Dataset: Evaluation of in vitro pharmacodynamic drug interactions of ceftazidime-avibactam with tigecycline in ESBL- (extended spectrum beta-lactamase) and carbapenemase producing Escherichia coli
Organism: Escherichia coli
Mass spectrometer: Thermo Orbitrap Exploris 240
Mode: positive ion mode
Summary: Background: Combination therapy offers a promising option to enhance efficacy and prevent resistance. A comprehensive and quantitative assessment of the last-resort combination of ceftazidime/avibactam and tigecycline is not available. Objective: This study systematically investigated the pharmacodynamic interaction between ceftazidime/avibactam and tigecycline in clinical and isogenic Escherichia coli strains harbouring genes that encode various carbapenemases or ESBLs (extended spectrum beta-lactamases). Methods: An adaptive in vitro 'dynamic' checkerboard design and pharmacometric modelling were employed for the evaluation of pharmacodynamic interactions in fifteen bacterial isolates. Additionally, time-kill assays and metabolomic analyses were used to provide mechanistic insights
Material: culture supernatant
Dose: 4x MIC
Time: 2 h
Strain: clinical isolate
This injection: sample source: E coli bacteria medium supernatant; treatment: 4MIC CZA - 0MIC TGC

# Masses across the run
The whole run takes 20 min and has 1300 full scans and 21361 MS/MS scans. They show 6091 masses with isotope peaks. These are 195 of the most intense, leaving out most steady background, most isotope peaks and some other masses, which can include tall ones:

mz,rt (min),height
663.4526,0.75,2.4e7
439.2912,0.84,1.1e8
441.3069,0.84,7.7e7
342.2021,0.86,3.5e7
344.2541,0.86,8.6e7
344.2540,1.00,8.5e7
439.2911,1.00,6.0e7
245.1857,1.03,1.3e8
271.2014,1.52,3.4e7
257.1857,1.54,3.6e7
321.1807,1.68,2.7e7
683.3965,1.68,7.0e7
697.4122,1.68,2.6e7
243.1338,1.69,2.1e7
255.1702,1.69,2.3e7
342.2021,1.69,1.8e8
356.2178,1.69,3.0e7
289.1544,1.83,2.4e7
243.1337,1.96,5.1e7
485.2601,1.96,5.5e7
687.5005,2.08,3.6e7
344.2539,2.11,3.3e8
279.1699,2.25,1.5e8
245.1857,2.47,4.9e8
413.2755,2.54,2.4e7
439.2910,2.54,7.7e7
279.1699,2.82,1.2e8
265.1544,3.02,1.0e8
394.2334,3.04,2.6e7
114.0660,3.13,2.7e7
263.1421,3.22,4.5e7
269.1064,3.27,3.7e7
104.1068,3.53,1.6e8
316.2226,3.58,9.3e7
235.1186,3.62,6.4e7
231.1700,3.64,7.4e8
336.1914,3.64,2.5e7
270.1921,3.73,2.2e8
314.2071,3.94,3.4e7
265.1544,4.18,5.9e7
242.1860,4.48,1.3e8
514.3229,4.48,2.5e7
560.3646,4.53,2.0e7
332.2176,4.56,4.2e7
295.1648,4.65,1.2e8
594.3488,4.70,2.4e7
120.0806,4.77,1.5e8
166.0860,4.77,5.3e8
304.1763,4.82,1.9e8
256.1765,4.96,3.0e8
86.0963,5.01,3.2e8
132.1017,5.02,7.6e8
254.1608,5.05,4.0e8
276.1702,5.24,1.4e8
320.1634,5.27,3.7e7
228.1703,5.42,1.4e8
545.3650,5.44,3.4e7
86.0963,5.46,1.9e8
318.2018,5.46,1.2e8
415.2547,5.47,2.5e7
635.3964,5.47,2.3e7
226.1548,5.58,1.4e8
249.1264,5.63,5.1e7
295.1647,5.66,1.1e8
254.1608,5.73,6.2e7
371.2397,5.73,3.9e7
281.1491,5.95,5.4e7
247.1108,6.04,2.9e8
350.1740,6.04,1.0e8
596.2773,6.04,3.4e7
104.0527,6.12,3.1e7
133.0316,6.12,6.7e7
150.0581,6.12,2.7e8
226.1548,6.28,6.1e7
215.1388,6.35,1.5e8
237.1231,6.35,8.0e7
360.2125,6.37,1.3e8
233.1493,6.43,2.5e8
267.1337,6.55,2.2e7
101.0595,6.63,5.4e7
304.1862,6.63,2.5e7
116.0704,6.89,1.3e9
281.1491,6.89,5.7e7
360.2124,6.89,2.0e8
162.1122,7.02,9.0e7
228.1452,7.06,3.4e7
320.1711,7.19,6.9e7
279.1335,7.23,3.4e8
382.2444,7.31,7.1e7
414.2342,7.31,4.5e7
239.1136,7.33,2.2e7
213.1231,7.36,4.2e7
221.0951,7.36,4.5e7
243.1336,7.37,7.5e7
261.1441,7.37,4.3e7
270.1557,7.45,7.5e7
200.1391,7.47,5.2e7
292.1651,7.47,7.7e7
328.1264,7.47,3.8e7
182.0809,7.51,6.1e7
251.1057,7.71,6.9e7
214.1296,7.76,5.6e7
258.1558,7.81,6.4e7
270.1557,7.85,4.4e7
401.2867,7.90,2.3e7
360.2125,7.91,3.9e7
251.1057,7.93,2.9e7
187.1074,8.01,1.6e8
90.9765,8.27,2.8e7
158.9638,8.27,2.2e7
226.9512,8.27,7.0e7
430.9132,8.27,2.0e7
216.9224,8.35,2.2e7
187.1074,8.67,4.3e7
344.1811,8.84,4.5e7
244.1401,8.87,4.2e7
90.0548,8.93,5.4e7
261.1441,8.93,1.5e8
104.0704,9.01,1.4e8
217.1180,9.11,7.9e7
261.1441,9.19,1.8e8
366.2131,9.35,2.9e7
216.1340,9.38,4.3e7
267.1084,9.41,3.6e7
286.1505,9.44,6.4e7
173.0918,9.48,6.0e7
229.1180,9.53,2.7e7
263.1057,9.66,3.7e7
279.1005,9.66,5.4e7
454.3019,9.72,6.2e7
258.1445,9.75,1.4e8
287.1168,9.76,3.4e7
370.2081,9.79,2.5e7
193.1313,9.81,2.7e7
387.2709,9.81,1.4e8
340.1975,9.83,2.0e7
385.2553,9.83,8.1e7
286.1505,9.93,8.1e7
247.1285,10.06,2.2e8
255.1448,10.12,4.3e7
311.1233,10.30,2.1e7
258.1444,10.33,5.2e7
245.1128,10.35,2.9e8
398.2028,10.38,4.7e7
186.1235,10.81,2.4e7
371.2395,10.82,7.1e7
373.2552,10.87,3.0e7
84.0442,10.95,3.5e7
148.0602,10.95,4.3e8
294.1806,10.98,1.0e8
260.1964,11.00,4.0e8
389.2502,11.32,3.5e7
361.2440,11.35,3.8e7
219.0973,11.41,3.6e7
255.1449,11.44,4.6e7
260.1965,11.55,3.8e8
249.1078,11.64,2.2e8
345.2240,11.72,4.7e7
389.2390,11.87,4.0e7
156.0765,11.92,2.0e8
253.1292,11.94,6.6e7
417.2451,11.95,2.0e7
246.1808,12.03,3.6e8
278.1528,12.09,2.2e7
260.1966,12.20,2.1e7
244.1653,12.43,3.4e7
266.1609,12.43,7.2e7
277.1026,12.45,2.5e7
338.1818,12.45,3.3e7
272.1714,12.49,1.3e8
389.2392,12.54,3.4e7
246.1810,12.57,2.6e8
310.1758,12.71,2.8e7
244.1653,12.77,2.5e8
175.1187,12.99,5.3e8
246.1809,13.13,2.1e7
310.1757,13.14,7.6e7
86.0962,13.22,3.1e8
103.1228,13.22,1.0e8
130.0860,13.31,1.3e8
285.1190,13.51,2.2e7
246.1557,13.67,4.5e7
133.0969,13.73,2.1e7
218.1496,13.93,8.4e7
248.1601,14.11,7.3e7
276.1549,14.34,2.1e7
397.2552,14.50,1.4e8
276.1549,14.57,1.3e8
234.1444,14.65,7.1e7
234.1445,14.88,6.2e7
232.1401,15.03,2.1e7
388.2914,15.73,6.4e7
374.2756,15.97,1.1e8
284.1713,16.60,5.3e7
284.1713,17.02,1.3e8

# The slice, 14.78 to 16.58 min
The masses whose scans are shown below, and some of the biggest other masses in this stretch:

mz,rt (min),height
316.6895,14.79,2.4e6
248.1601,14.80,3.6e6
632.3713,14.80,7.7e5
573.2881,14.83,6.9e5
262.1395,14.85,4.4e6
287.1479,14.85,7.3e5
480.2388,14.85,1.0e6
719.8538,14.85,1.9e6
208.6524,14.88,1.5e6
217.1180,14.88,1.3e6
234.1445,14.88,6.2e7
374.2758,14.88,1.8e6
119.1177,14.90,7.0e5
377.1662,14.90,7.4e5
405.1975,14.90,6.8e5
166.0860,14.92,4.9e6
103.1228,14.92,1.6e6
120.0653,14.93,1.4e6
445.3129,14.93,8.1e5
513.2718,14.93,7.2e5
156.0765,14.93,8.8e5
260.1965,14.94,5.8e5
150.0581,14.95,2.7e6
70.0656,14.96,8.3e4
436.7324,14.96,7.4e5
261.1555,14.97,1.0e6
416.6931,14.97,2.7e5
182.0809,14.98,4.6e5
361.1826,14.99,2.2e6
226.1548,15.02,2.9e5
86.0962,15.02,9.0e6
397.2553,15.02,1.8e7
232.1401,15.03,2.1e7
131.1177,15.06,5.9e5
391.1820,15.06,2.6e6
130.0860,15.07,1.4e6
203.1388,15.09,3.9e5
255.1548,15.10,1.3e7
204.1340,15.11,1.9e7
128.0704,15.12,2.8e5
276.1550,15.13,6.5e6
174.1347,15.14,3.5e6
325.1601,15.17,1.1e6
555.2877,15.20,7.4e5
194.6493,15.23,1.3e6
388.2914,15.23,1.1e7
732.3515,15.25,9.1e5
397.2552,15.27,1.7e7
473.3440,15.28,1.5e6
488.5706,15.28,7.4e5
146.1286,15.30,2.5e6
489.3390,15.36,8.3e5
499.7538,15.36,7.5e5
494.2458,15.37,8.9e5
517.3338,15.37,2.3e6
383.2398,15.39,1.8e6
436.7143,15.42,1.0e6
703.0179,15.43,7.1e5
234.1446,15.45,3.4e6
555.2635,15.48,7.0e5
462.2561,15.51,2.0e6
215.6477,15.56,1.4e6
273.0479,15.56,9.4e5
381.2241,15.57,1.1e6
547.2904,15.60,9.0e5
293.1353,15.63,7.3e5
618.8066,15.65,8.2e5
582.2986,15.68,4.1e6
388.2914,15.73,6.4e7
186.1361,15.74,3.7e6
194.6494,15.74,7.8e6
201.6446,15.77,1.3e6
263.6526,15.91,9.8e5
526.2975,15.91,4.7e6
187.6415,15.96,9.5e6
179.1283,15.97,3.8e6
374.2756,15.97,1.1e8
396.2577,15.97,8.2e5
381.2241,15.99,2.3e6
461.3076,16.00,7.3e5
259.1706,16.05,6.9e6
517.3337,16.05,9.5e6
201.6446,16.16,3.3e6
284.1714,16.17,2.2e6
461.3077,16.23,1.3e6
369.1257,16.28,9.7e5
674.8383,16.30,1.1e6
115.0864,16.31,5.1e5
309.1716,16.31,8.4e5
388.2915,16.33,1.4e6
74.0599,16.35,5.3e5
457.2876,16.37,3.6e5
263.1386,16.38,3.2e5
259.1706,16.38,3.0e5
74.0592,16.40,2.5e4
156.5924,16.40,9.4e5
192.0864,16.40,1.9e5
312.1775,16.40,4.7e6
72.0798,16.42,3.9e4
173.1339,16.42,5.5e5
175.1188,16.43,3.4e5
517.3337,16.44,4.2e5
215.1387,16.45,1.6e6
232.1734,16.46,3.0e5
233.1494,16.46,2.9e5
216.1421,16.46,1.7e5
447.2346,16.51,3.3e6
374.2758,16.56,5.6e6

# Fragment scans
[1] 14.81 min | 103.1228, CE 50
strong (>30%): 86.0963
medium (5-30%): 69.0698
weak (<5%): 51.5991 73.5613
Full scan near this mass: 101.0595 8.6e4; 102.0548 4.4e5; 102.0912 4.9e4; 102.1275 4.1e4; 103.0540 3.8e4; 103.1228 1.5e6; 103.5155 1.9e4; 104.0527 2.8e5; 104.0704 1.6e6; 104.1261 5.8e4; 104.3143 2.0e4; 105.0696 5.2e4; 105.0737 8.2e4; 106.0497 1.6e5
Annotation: C5H14N2, seen as [M+H]+; assigned to Cadaverine, NCCCCCN. Estimated probability 0.91.
Peak formulas, by exact mass:
86.0963 = C5H12N+ loss of NH3
Possible structures for C5H14N2 [M+H]+ (probability):
0.91 Cadaverine, NCCCCCN
0.09 other

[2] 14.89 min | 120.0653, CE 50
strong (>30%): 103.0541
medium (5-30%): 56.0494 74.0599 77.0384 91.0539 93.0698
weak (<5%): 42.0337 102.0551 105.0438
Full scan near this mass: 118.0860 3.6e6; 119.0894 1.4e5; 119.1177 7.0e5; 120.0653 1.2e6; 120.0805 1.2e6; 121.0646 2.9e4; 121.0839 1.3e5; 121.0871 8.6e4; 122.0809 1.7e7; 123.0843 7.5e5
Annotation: The ion is C4H10NO3+. The spectrum may be mixed.

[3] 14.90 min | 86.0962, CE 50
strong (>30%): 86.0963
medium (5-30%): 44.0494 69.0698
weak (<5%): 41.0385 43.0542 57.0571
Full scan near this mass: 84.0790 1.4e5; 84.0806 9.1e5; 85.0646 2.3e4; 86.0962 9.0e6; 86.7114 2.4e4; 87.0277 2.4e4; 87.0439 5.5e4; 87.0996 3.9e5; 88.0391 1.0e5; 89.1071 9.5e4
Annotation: The ion is C5H12N+. Estimated probability 1.00.
Peak formulas, by exact mass:
41.0385 = C3H5+ loss of C2H7N
43.0542 = C3H7+ loss of C2H5N
44.0494 = C2H6N+ loss of C3H6
69.0698 = C5H9+ loss of NH3
86.0963 = C5H12N+ precursor

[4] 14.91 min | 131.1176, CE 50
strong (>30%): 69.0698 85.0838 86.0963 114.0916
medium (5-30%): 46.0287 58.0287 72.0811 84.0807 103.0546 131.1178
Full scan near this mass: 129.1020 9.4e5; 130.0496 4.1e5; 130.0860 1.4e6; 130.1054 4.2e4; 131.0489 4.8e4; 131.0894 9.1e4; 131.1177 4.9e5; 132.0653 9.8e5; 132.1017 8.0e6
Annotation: C6H15N2O+; most likely C6H14N2O as [M+H]+. No structure assigned. Estimated probability 0.96.
Peak formulas, by exact mass:
46.0287 = CH4NO+ loss of C5H11N
58.0287 = C2H4NO+ loss of C4H11N
69.0698 = C5H9+ loss of CH6N2O
72.0811 = C4H10N+ loss of C2H5NO
84.0807 = C5H10N+ loss of CH5NO
86.0963 = C5H12N+ loss of CH3NO
114.0916 = C6H12NO+ loss of NH3
131.1178 = C6H15N2O+ precursor
Possible structures for C6H14N2O [M+H]+ (probability):
0.45 N-(5-aminopentyl)formamide, NCCCCCNC=O
0.55 other

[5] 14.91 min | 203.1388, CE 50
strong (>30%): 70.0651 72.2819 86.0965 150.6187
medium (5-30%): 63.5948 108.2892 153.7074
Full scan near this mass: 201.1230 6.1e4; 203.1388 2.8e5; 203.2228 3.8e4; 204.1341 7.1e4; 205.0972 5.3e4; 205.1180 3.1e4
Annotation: C9H19N2O3+; most likely C9H18N2O3 as [M+H]+. No structure assigned. Estimated probability 0.85. Likely class: Carboxylic acids and derivatives. This scan alone may not settle the call.
Peak formulas, by exact mass:
70.0651 = C4H8N+ loss of C5H11NO3
86.0965 = C5H12N+ loss of C4H7NO3
Possible structures for C9H18N2O3 [M+H]+ (probability):
0.38 Ala-Ile, CCC(C)C(NC(=O)C(C)N)C(=O)O
0.04 Ala-Leu, CC(C)CC(NC(=O)C(C)N)C(=O)O
0.58 other

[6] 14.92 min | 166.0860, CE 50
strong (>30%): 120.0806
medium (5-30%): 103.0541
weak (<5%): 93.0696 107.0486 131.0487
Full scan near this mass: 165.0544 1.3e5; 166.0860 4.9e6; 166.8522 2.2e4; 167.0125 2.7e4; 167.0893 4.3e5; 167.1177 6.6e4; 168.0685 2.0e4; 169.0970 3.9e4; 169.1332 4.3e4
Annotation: Neutral formula C9H11NO2 ([M+H]+); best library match Phenylalanine, SMILES NC(Cc1ccccc1)C(=O)O.
Peak formulas, by exact mass:
93.0696 = C7H9+ loss of C2H3NO2
103.0541 = C8H7+ loss of CH5NO2
107.0486 = C7H7O+ loss of C2H5NO
120.0806 = C8H10N+ loss of CH2O2
131.0487 = C9H7O+ loss of H2O + NH3

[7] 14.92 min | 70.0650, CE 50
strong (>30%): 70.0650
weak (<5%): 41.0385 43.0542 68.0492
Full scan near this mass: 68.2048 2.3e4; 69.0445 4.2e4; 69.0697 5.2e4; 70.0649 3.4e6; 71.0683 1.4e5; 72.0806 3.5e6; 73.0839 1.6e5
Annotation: The ion is C4H8N+. Possibly formed in the source. Estimated probability 0.99.
Peak formulas, by exact mass:
41.0385 = C3H5+ loss of CH3N
43.0542 = C3H7+ loss of HCN
70.0650 = C4H8N+ precursor

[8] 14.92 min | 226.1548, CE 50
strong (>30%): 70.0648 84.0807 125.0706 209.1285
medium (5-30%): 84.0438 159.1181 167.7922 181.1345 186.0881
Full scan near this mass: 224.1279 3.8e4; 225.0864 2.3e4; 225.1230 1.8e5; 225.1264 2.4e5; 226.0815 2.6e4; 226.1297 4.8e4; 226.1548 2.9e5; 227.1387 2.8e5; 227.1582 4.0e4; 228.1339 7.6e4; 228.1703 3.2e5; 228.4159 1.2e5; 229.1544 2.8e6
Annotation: C11H20N3O2+; most likely C11H19N3O2 as [M+H]+. No structure assigned. Estimated probability 0.80. Likely class: Carboxylic acids and derivatives.
Peak formulas, by exact mass:
70.0648 = C4H8N+ loss of C7H12N2O2
84.0438 = C4H6NO+ loss of C7H14N2O
84.0807 = C5H10N+ loss of C6H10N2O2
125.0706 = C6H9N2O+ loss of C5H11NO
209.1285 = C11H17N2O2+ loss of NH3

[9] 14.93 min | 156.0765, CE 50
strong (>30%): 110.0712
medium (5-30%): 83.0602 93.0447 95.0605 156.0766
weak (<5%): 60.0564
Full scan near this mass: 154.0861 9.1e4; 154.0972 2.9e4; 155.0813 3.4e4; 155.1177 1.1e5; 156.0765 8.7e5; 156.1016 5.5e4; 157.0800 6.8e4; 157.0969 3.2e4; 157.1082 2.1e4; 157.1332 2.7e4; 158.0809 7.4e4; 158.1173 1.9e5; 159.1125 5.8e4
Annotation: The ion is C6H10N3O2+. Estimated probability 1.00. Likely class: Carboxylic acids and derivatives.
Peak formulas, by exact mass:
83.0602 = C4H7N2+ loss of C2H3NO2
93.0447 = C5H5N2+ loss of CH5NO2
95.0605 = C5H7N2+ loss of CH3NO2
110.0712 = C5H8N3+ loss of CH2O2
156.0766 = C6H10N3O2+ precursor

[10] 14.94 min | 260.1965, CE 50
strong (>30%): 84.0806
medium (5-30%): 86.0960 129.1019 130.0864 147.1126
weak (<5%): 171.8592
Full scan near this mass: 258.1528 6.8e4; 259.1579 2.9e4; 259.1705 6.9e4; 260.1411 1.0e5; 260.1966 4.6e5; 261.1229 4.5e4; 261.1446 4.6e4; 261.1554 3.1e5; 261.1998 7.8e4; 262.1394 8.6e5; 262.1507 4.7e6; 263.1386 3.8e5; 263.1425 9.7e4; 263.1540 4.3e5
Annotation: Level 2: H-Lys-Leu-OH | C12H25N3O3 | [M+H]+ | CC(C)CC(NC(=O)C(N)CCCCN)C(=O)O The isomer Lysyl-Isoleucine (CCC(C)C(NC(=O)C(N)CCCCN)C(=O)O) fits about as well.
Peak formulas, by exact mass:
84.0806 = C5H10N+ loss of C7H16N2O3
86.0960 = C5H12N+ loss of C7H14N2O3
129.1019 = C6H13N2O+ loss of C6H13NO2
130.0864 = C6H12NO2+ loss of C6H14N2O
147.1126 = C6H15N2O2+ loss of C6H11NO

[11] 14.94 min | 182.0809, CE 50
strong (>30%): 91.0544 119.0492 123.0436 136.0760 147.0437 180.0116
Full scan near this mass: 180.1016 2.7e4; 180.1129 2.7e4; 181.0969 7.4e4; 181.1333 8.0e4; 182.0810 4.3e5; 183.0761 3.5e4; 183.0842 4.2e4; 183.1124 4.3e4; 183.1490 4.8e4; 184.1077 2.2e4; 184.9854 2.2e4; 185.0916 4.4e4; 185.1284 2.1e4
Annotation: [M+H]+, C9H11NO3, NC(Cc1ccc(O)cc1)C(=O)O, Tyrosine [level 2]. (Organic acids and derivatives > Carboxylic acids and derivatives).
Peak formulas, by exact mass:
91.0544 = C7H7+ benzyl/tropylium
119.0492 = C8H7O+ loss of CH5NO2
123.0436 = C7H7O2+ loss of C2H5NO
136.0760 = C8H10NO+ tyrosine immonium
147.0437 = C9H7O2+ loss of H2O + NH3

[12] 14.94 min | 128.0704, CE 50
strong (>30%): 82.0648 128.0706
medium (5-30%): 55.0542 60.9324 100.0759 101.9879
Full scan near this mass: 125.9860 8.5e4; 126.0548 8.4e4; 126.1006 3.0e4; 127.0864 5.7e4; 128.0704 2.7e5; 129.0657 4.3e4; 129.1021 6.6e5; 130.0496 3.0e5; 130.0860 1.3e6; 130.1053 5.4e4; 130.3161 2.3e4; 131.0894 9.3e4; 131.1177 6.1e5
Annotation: The ion is C6H10NO2+. Estimated probability 1.00.
Peak formulas, by exact mass:
55.0542 = C4H7+ loss of C2H3NO2
82.0648 = C5H8N+ loss of CH2O2
100.0759 = C5H10NO+ loss of CO
128.0706 = C6H10NO2+ precursor
Possible structures (probability):
0.31 O=C(O)C1=NCCCC1 as [M+H]+
0.07 Isoguvacine, O=C(O)C1=CCNCC1 as [M+H]+
0.04 O=C(O)C1CCC(O)CN1 as [M+H-H2O]+
0.04 4-Methylene-proline, C=C1CNC(C(=O)O)C1 as [M+H]+
0.54 other

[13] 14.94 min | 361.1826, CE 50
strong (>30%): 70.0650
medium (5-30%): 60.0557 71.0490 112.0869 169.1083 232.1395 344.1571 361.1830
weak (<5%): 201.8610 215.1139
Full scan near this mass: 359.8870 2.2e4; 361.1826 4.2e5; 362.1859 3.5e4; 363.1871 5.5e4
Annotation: C13H25N6O6+; most likely C13H24N6O6 as [M+H]+. No structure assigned. Estimated probability 0.99.
Peak formulas, by exact mass:
70.0650 = C4H8N+
71.0490 = C4H7O+
112.0869 = C5H10N3+
169.1083 = C7H13N4O+ loss of C6H12N2O5
215.1139 = C8H15N4O3+ loss of C5H10N2O3
232.1395 = C8H18N5O3+ loss of C5H7NO3
361.1830 = C13H25N6O6+ precursor
Possible structures for C13H24N6O6 [M+H]+ (probability):
0.49 Arg-Gly-Glu, NC(N)=NCCCC(N)C(=O)NCC(=O)NC(CCC(=O)O)C(=O)O
0.51 other

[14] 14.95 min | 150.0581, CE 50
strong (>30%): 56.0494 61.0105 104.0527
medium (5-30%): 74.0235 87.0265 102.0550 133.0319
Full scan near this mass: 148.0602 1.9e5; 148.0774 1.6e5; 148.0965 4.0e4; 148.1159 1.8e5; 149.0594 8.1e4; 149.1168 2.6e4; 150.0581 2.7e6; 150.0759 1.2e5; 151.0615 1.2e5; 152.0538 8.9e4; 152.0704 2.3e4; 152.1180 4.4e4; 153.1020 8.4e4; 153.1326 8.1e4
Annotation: [M+H]+ of Methionine (C5H11NO2S); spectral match. CSCCC(N)C(=O)O.
Peak formulas, by exact mass:
56.0494 = C3H6N+ loss of C2H6O2S
61.0105 = C2H5S+ loss of C3H7NO2
74.0235 = C2H4NO2+ loss of C3H8S
87.0265 = C4H7S+ loss of CH5NO2
102.0550 = C4H8NO2+ loss of CH4S
104.0527 = C4H10NS+ loss of CH2O2
133.0319 = C5H9O2S+ loss of NH3

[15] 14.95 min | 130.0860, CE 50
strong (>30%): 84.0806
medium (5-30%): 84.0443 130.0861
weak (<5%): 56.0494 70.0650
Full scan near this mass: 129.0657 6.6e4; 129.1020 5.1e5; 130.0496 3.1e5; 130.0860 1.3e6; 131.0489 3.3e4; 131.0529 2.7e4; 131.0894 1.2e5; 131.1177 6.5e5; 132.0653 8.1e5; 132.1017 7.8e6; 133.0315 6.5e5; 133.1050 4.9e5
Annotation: The ion is C6H12NO2+. Estimated probability 1.00. Likely class: Carboxylic acids and derivatives. Possibly formed in the source.
Peak formulas, by exact mass:
84.0443 = C4H6NO+ loss of C2H6O
84.0806 = C5H10N+ loss of CH2O2
130.0861 = C6H12NO2+ precursor

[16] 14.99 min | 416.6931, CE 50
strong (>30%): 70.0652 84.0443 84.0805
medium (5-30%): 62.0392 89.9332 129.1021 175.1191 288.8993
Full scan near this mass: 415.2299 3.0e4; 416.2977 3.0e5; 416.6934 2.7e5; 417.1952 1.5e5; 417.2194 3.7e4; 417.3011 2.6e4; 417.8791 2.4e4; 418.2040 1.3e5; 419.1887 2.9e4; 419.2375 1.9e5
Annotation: Small ions: 129.1021 C6H13N2O+, 84.0805 C5H10N+, 84.0443 C4H6NO+, 70.0652 C4H8N+. Often a marker: 84.0805 (lysine or pipecolate immonium), 84.0443 (glutamate or glutamine fragment), 70.0652 (proline immonium); isomers are possible. The spectrum may be mixed.

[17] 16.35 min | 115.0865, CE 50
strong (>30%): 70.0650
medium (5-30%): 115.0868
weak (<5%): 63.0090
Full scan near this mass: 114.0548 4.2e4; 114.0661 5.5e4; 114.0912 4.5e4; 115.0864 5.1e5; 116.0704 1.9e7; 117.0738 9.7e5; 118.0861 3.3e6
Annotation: C5H11N2O+; most likely C5H10N2O as [M+H]+. No structure assigned. This scan alone may not settle the call. Estimated probability 0.78.
Peak formulas, by exact mass:
70.0650 = C4H8N+ loss of CH3NO
115.0868 = C5H11N2O+ precursor
Possible structures for C5H10N2O [M+H]+ (probability):
0.29 prolinamide, NC(=O)C1CCCN1
0.03 3-aminopiperidin-2-one, NC1CCCNC1=O
0.68 other

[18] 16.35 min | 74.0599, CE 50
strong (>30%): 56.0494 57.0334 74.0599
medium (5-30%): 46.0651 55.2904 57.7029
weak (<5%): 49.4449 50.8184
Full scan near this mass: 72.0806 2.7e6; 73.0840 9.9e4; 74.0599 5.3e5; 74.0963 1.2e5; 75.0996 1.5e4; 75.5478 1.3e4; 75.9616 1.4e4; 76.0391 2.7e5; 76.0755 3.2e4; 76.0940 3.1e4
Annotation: C3H8NO+; most likely C3H7NO as [M+H]+. No structure assigned. Estimated probability 0.89.
Peak formulas, by exact mass:
46.0651 = C2H8N+ loss of CO
56.0494 = C3H6N+ loss of H2O
57.0334 = C3H5O+ loss of NH3
74.0599 = C3H8NO+ precursor
Possible structures for C3H7NO [M+H]+ (probability):
0.39 Aminoacetone, CC(=O)CN
0.09 Propanamide, CCC(N)=O
0.03 2-aminoprop-2-en-1-ol, C=C(N)CO
0.49 other

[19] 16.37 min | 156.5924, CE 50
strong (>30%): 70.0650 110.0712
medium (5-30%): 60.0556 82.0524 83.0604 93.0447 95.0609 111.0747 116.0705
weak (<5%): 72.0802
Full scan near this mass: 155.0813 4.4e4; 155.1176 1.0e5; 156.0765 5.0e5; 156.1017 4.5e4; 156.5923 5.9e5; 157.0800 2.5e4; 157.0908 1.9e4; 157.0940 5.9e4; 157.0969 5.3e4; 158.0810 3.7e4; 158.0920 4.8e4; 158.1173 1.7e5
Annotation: No confident match or formula.

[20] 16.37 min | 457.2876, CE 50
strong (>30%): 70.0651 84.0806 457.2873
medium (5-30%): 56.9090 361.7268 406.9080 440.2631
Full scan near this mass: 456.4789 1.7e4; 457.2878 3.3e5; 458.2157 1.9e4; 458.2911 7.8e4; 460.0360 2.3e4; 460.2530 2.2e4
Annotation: Small ions: 84.0806 C5H10N+, 70.0651 C4H8N+. Often a marker: 84.0806 (lysine or pipecolate immonium), 70.0651 (proline immonium); isomers are possible.

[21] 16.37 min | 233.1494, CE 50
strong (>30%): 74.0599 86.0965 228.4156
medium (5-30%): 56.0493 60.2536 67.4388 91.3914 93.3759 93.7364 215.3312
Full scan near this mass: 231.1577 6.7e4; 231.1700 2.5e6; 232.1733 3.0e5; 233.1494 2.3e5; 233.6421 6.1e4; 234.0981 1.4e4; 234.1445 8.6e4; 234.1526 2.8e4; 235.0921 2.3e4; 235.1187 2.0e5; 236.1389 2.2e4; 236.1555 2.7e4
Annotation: C10H21N2O4+; most likely C10H20N2O4 as [M+H]+. No structure assigned. Estimated probability 0.99. Likely class: Carboxylic acids and derivatives.
Peak formulas, by exact mass:
56.0493 = C3H6N+ loss of C7H15NO4
74.0599 = C3H8NO+ loss of C7H13NO3
86.0965 = C5H12N+ loss of C5H9NO4
Possible structures for C10H20N2O4 [M+H]+ (probability):
0.11 Threonylleucine, CC(C)CC(NC(=O)C(N)C(C)O)C(=O)O
0.05 Thr-Ile, CCC(C)C(NC(=O)C(N)C(C)O)C(=O)O
0.84 other

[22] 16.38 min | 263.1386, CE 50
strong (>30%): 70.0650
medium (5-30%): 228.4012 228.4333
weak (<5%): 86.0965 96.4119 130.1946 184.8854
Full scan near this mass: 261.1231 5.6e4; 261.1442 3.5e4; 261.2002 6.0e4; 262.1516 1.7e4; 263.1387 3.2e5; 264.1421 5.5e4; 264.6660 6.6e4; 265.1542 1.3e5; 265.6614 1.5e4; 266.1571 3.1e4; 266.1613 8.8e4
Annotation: Tentative composition C14H19N2O3+. Estimated probability 0.79.
Peak formulas, by exact mass:
70.0650 = C4H8N+ loss of C10H11NO3
86.0965 = C5H12N+ loss of C9H7NO3
Possible structures for C14H18N2O3 [M+H]+ (probability):
0.29 Prolylyphenylalanine, O=C(O)C(Cc1ccccc1)NC(=O)C1CCCN1
0.71 other

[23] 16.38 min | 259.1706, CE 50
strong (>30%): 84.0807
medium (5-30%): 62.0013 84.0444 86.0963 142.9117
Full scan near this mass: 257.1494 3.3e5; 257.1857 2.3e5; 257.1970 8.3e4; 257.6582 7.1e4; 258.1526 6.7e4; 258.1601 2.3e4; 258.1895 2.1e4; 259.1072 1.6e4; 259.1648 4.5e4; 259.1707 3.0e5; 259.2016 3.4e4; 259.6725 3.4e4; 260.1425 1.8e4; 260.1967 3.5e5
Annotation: Not annotated.

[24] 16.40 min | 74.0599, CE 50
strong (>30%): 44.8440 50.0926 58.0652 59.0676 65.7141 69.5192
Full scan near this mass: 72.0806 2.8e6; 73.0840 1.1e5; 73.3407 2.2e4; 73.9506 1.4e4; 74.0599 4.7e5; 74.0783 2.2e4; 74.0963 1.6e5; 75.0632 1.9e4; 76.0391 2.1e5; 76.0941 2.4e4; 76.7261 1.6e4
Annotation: The ion is C3H8NO+. Much of the strong signal is not assigned to this ion.

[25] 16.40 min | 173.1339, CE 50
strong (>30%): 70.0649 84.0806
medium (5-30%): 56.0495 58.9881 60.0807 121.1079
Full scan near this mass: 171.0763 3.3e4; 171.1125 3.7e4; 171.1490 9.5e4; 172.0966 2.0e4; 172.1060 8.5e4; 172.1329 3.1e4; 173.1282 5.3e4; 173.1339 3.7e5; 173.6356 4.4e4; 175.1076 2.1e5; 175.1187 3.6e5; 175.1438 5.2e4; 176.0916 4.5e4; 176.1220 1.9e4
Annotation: No confident match or formula.

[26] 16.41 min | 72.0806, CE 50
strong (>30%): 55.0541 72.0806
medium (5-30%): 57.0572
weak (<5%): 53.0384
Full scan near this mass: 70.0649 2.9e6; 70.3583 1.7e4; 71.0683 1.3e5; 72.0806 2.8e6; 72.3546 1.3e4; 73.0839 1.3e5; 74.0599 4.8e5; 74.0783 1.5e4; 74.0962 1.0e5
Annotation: The ion is C4H10N+. Possibly formed in the source. Estimated probability 1.00.
Peak formulas, by exact mass:
55.0541 = C4H7+ loss of NH3
72.0806 = C4H10N+ precursor

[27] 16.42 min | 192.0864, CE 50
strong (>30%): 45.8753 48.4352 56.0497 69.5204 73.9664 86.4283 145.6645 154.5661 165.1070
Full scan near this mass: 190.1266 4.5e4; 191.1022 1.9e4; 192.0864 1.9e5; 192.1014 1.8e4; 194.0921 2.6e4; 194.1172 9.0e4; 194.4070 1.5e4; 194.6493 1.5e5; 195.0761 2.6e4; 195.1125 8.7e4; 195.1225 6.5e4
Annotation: Tentative composition C7H14NO5+. Much of the strong signal is not assigned to this ion.

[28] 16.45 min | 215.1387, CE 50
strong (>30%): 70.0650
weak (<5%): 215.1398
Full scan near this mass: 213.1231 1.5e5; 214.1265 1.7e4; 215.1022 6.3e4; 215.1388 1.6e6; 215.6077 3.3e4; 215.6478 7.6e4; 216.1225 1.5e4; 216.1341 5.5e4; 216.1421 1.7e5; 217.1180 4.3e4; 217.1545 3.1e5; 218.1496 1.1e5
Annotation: Likely H-Pro-Val-OH, CC(C)C(NC(=O)C1CCCN1)C(=O)O or a close isomer (C10H18N2O3, [M+H]+). Estimated probability 0.78.
Peak formulas, by exact mass:
70.0650 = C4H8N+ loss of C6H11NO3
215.1398 = C10H19N2O3+ precursor

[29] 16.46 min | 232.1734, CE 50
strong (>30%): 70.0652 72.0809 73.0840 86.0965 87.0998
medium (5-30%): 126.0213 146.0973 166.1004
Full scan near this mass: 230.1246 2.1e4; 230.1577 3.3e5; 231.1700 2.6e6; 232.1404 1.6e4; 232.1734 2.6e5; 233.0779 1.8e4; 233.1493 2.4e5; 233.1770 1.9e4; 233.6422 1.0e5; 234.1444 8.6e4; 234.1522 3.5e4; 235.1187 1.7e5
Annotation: Tentatively ValylIsoleucine, CCC(C)C(NC(=O)C(N)C(C)C)C(=O)O or a related isomer (C11H22N2O3, [M+H]+). Estimated probability 0.51. Likely class: Carboxylic acids and derivatives. The selected precursor is its M+1 isotope peak.

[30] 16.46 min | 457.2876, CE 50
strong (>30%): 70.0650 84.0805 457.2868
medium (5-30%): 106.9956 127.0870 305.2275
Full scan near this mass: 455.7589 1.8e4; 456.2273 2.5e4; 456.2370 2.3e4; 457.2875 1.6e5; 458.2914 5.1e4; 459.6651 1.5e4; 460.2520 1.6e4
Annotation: Small ions: 84.0805 C5H10N+, 70.0650 C4H8N+. Often a marker: 84.0805 (lysine or pipecolate immonium), 70.0650 (proline immonium); isomers are possible.

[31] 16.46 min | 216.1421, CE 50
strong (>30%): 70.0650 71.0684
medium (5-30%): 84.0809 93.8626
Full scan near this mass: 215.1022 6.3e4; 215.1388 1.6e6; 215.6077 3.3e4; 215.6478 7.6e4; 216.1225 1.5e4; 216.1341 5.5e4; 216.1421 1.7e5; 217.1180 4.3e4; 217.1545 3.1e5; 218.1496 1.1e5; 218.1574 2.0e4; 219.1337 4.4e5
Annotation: Likely H-Pro-Val-OH, CC(C)C(NC(=O)C1CCCN1)C(=O)O or a close isomer (C10H18N2O3, [M+H]+). Estimated probability 0.73. Likely class: Carboxylic acids and derivatives. The selected precursor is its M+1 isotope peak.

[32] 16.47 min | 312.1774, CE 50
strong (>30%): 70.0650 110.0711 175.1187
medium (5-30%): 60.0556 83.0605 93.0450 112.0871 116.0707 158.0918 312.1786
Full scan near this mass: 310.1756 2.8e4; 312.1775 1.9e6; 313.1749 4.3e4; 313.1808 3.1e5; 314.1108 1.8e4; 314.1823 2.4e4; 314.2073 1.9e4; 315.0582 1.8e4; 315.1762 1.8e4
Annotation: Tentatively arginylhistidine, N=C(N)NCCCC(N)C(=O)NC(Cc1cnc[nH]1)C(=O)O or a related isomer (C12H21N7O3, [M+H]+). Estimated probability 0.51. Likely class: Carboxylic acids and derivatives.
Peak formulas, by exact mass:
70.0650 = C4H8N+
83.0605 = C4H7N2+
93.0450 = C5H5N2+
110.0711 = C5H8N3+
112.0871 = C5H10N3+
116.0707 = C5H10NO2+ loss of C7H12N6O
158.0918 = C6H12N3O2+ loss of C6H10N4O
175.1187 = C6H15N4O2+ loss of C6H7N3O
312.1786 = C12H22N7O3+ precursor
Possible structures for C12H21N7O3 [M+H]+ (probability):
0.32 arginylhistidine, N=C(N)NCCCC(N)C(=O)NC(Cc1cnc[nH]1)C(=O)O
0.05 histidylarginine, NC(N)=NCCCC(NC(=O)C(N)Cc1cnc[nH]1)C(=O)O
0.63 other

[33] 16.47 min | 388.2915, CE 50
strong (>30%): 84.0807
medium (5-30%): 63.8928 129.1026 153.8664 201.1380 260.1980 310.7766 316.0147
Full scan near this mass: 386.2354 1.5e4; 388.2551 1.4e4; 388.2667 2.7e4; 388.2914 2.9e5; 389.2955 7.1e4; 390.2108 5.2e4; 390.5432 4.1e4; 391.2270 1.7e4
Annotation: C18H38N5O4+; most likely C18H37N5O4 as [M+H]+. No structure assigned. Estimated probability 0.95.
Peak formulas, by exact mass:
84.0807 = C5H10N+
129.1026 = C6H13N2O+
201.1380 = C13H17N2+
Possible structures for C18H37N5O4 [M+H]+ (probability):
0.13 lysylleucyllysine, CC(C)CC(NC(=O)C(N)CCCCN)C(=O)NC(CCCCN)C(=O)O
0.04 leucyllysyllysine, CC(C)CC(N)C(=O)NC(CCCCN)C(=O)NC(CCCCN)C(=O)O
0.04 lysylisoleucyllysine, CCC(C)C(NC(=O)C(N)CCCCN)C(=O)NC(CCCCN)C(=O)O
0.79 other

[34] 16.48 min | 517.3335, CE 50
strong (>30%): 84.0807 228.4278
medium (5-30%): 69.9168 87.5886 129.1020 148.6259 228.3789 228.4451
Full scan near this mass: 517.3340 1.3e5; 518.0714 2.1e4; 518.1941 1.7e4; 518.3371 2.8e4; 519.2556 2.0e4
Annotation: The ion is C23H45N6O7+. Estimated probability 0.98. Likely class: Polypeptides. This scan alone may not settle the call.
Peak formulas, by exact mass:
84.0807 = C5H10N+
129.1020 = C6H13N2O+

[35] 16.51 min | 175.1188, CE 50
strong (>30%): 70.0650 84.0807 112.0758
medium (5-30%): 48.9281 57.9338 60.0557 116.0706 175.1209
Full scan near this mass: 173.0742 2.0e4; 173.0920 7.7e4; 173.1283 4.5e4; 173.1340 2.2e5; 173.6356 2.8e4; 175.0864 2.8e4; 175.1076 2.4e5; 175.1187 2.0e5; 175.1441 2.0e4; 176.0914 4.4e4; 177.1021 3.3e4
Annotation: Tentatively Arginine, NC(N)=NCCCC(N)C(=O)O (C6H14N4O2, [M+H]+). Estimated probability 0.70. Likely class: Carboxylic acids and derivatives. This scan alone may not settle the call. The spectrum may be mixed.
Peak formulas, by exact mass:
70.0650 = C4H8N+ loss of C2H7N3O2
84.0807 = C5H10N+ loss of CH5N3O2
116.0706 = C5H10NO2+ loss of CH5N3
Possible structures for C6H14N4O2 [M+H]+ (probability):
0.70 Arginine, NC(N)=NCCCC(N)C(=O)O
0.30 other

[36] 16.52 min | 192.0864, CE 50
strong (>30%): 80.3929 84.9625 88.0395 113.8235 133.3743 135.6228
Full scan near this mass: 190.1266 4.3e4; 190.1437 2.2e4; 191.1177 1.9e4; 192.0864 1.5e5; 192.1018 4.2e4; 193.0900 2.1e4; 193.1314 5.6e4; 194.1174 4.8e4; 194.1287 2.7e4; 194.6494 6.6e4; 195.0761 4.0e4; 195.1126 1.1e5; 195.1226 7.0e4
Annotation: The ion is C7H14NO5+. This scan alone may not settle the call. Much of the strong signal is not assigned to this ion.

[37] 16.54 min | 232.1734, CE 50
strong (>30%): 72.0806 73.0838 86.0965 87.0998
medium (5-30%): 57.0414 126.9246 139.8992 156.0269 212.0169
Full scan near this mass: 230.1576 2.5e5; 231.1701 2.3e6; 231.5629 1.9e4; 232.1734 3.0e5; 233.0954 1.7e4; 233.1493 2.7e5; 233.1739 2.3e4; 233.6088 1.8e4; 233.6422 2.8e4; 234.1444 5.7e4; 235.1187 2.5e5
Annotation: The ion is C11H23N2O3+. The selected precursor is its M+1 isotope peak.

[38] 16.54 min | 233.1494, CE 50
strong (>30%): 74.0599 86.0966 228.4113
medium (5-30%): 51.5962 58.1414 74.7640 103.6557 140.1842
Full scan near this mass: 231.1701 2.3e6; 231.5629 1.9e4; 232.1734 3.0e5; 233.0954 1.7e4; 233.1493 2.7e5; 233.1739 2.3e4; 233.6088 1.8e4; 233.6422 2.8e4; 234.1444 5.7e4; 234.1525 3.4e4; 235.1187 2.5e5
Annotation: The ion is C10H21N2O4+. Much of the strong signal is not assigned to this ion.

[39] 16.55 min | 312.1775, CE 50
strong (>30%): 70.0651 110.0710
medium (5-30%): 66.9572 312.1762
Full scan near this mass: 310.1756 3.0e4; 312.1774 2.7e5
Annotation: Tentative composition C12H22N7O3+. Estimated probability 0.67.
Peak formulas, by exact mass:
70.0651 = C4H8N+
110.0710 = C5H8N3+
312.1762 = C12H22N7O3+ precursor
Possible structures for C12H21N7O3 [M+H]+ (probability):
0.07 histidylarginine, NC(N)=NCCCC(NC(=O)C(N)Cc1cnc[nH]1)C(=O)O
0.07 arginylhistidine, N=C(N)NCCCC(N)C(=O)NC(Cc1cnc[nH]1)C(=O)O
0.06 NC(N)=NCCCC(N)C(=O)n1cnc(CC(N)C(=O)O)c1
0.80 other

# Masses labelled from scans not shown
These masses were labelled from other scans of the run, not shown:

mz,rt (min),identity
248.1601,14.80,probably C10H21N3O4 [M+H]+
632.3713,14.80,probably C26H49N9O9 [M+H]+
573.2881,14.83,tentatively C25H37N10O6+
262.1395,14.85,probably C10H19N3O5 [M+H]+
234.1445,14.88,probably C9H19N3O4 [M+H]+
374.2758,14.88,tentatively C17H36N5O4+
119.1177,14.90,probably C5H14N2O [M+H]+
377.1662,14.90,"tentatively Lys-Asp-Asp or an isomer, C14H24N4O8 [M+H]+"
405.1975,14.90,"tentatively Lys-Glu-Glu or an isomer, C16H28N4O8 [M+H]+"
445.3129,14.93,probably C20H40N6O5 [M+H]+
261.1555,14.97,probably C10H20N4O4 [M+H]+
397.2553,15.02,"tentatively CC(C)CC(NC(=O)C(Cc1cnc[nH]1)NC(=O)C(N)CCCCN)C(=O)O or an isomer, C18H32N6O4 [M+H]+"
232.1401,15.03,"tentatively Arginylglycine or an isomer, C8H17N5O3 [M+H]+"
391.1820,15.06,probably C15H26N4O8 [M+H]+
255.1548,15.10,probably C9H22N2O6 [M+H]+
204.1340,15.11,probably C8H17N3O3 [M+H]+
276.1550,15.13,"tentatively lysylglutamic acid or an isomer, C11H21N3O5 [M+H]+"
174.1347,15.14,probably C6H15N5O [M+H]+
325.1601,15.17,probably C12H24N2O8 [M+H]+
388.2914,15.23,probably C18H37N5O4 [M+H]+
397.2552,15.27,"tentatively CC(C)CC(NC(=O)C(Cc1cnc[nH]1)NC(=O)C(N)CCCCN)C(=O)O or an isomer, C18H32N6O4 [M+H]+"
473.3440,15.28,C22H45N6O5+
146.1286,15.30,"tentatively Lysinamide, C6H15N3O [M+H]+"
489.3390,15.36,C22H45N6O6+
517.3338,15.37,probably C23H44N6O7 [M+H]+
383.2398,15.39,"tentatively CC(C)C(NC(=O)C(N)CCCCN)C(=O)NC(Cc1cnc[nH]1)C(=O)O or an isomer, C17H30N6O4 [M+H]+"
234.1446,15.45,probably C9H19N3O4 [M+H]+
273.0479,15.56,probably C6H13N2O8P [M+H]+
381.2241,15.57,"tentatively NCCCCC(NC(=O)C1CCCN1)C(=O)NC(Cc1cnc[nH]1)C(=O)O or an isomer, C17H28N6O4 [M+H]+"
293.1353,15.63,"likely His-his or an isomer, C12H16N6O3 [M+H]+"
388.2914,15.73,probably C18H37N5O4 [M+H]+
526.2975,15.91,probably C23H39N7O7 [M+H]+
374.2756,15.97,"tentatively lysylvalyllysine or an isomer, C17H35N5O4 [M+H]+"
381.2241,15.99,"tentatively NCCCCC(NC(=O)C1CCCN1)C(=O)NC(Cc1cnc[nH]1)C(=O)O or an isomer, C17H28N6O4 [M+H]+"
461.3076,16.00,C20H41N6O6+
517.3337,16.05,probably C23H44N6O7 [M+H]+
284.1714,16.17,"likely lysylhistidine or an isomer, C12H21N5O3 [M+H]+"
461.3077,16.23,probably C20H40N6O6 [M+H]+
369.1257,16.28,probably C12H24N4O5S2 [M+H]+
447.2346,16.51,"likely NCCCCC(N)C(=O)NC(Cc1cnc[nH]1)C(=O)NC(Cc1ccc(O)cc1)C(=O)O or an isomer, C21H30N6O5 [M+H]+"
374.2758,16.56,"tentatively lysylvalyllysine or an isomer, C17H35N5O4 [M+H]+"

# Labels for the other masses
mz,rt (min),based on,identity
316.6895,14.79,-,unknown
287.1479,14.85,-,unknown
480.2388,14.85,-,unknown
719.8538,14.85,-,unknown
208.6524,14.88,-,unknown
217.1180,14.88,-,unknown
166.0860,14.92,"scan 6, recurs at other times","putatively Phenylalanine, C9H11NO2 [M+H]+ (perhaps background, or a peak's tail)"
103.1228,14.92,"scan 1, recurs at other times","Cadaverine, C5H14N2 [M+H]+ (perhaps background, or a peak's tail)"
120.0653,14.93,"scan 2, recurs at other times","probably C4H10NO3+ (the spectrum may be mixed) (perhaps background, or a peak's tail)"
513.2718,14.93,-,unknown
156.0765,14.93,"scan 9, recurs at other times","C6H10N3O2+ (perhaps background, or a peak's tail)"
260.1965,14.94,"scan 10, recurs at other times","putatively H-Lys-Leu-OH or an isomer, C12H25N3O3 [M+H]+ (perhaps background, or a peak's tail)"
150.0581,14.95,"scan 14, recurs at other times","putatively Methionine, C5H11NO2S [M+H]+ (perhaps background, or a peak's tail)"
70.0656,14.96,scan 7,C4H8N+
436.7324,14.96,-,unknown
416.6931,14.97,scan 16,unknown
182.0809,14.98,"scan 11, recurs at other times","putatively Tyrosine, C9H11NO3 [M+H]+ (perhaps background, or a peak's tail)"
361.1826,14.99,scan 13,probably C13H24N6O6 [M+H]+
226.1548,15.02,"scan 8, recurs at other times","probably C11H19N3O2 [M+H]+ (perhaps background, or a peak's tail)"
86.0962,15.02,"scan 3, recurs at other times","C5H12N+ (perhaps background, or a peak's tail)"
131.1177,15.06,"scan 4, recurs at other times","probably C6H14N2O [M+H]+ (perhaps background, or a peak's tail)"
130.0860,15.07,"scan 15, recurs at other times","C6H12NO2+ (perhaps background, or a peak's tail)"
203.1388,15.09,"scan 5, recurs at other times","probably C9H18N2O3 [M+H]+ (perhaps background, or a peak's tail)"
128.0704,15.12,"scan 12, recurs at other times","C6H10NO2+ (perhaps background, or a peak's tail)"
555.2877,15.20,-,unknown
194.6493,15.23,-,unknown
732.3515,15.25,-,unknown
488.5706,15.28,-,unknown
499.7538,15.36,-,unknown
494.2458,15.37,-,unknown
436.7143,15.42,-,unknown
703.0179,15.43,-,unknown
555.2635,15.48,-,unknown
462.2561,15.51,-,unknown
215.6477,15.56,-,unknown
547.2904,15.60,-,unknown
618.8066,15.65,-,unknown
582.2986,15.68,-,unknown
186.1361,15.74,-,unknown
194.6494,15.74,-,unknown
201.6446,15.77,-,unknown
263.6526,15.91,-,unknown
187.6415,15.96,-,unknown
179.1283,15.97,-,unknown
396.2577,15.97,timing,probably [M+Na]+ of the molecule that gives 374.2756 (tentatively lysylvalyllysine or an isomer)
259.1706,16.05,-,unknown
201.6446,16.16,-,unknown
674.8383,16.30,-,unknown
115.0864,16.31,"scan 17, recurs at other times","probably C5H10N2O [M+H]+ (perhaps background, or a peak's tail)"
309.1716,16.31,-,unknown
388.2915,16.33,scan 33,probably C18H37N5O4 [M+H]+
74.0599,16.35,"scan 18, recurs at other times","probably C3H7NO [M+H]+ (perhaps background, or a peak's tail)"
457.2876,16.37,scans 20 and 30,unknown
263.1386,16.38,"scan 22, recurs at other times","tentatively C14H19N2O3+ (perhaps background, or a peak's tail)"
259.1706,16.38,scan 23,unknown
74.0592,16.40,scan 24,probably C3H8NO+ (the spectrum may be mixed)
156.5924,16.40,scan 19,unknown
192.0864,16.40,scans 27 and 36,tentatively C7H14NO5+ (the spectrum may be mixed)
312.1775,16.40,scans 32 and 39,"tentatively arginylhistidine or an isomer, C12H21N7O3 [M+H]+"
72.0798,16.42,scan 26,C4H10N+
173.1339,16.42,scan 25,unknown
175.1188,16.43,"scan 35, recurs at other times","tentatively Arginine, C6H14N4O2 [M+H]+ (the spectrum may be mixed) (perhaps background, or a peak's tail)"
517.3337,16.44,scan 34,probably C23H45N6O7+
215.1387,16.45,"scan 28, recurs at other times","likely H-Pro-Val-OH or an isomer, C10H18N2O3 [M+H]+ (perhaps background, or a peak's tail)"
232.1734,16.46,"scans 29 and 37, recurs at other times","perhaps an isotope peak of C11H23N2O3+ (perhaps background, or a peak's tail)"
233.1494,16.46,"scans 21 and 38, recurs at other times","probably C10H20N2O4 [M+H]+ (perhaps background, or a peak's tail)"
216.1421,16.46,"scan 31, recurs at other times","perhaps an isotope peak of C10H19N2O3+ (perhaps background, or a peak's tail)"

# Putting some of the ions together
- At 15.97 min, 2 masses probably come from one molecule, tentatively lysylvalyllysine or an isomer (C17H35N5O4): 374.2756 [M+H]+ and 396.2577 [M+Na]+.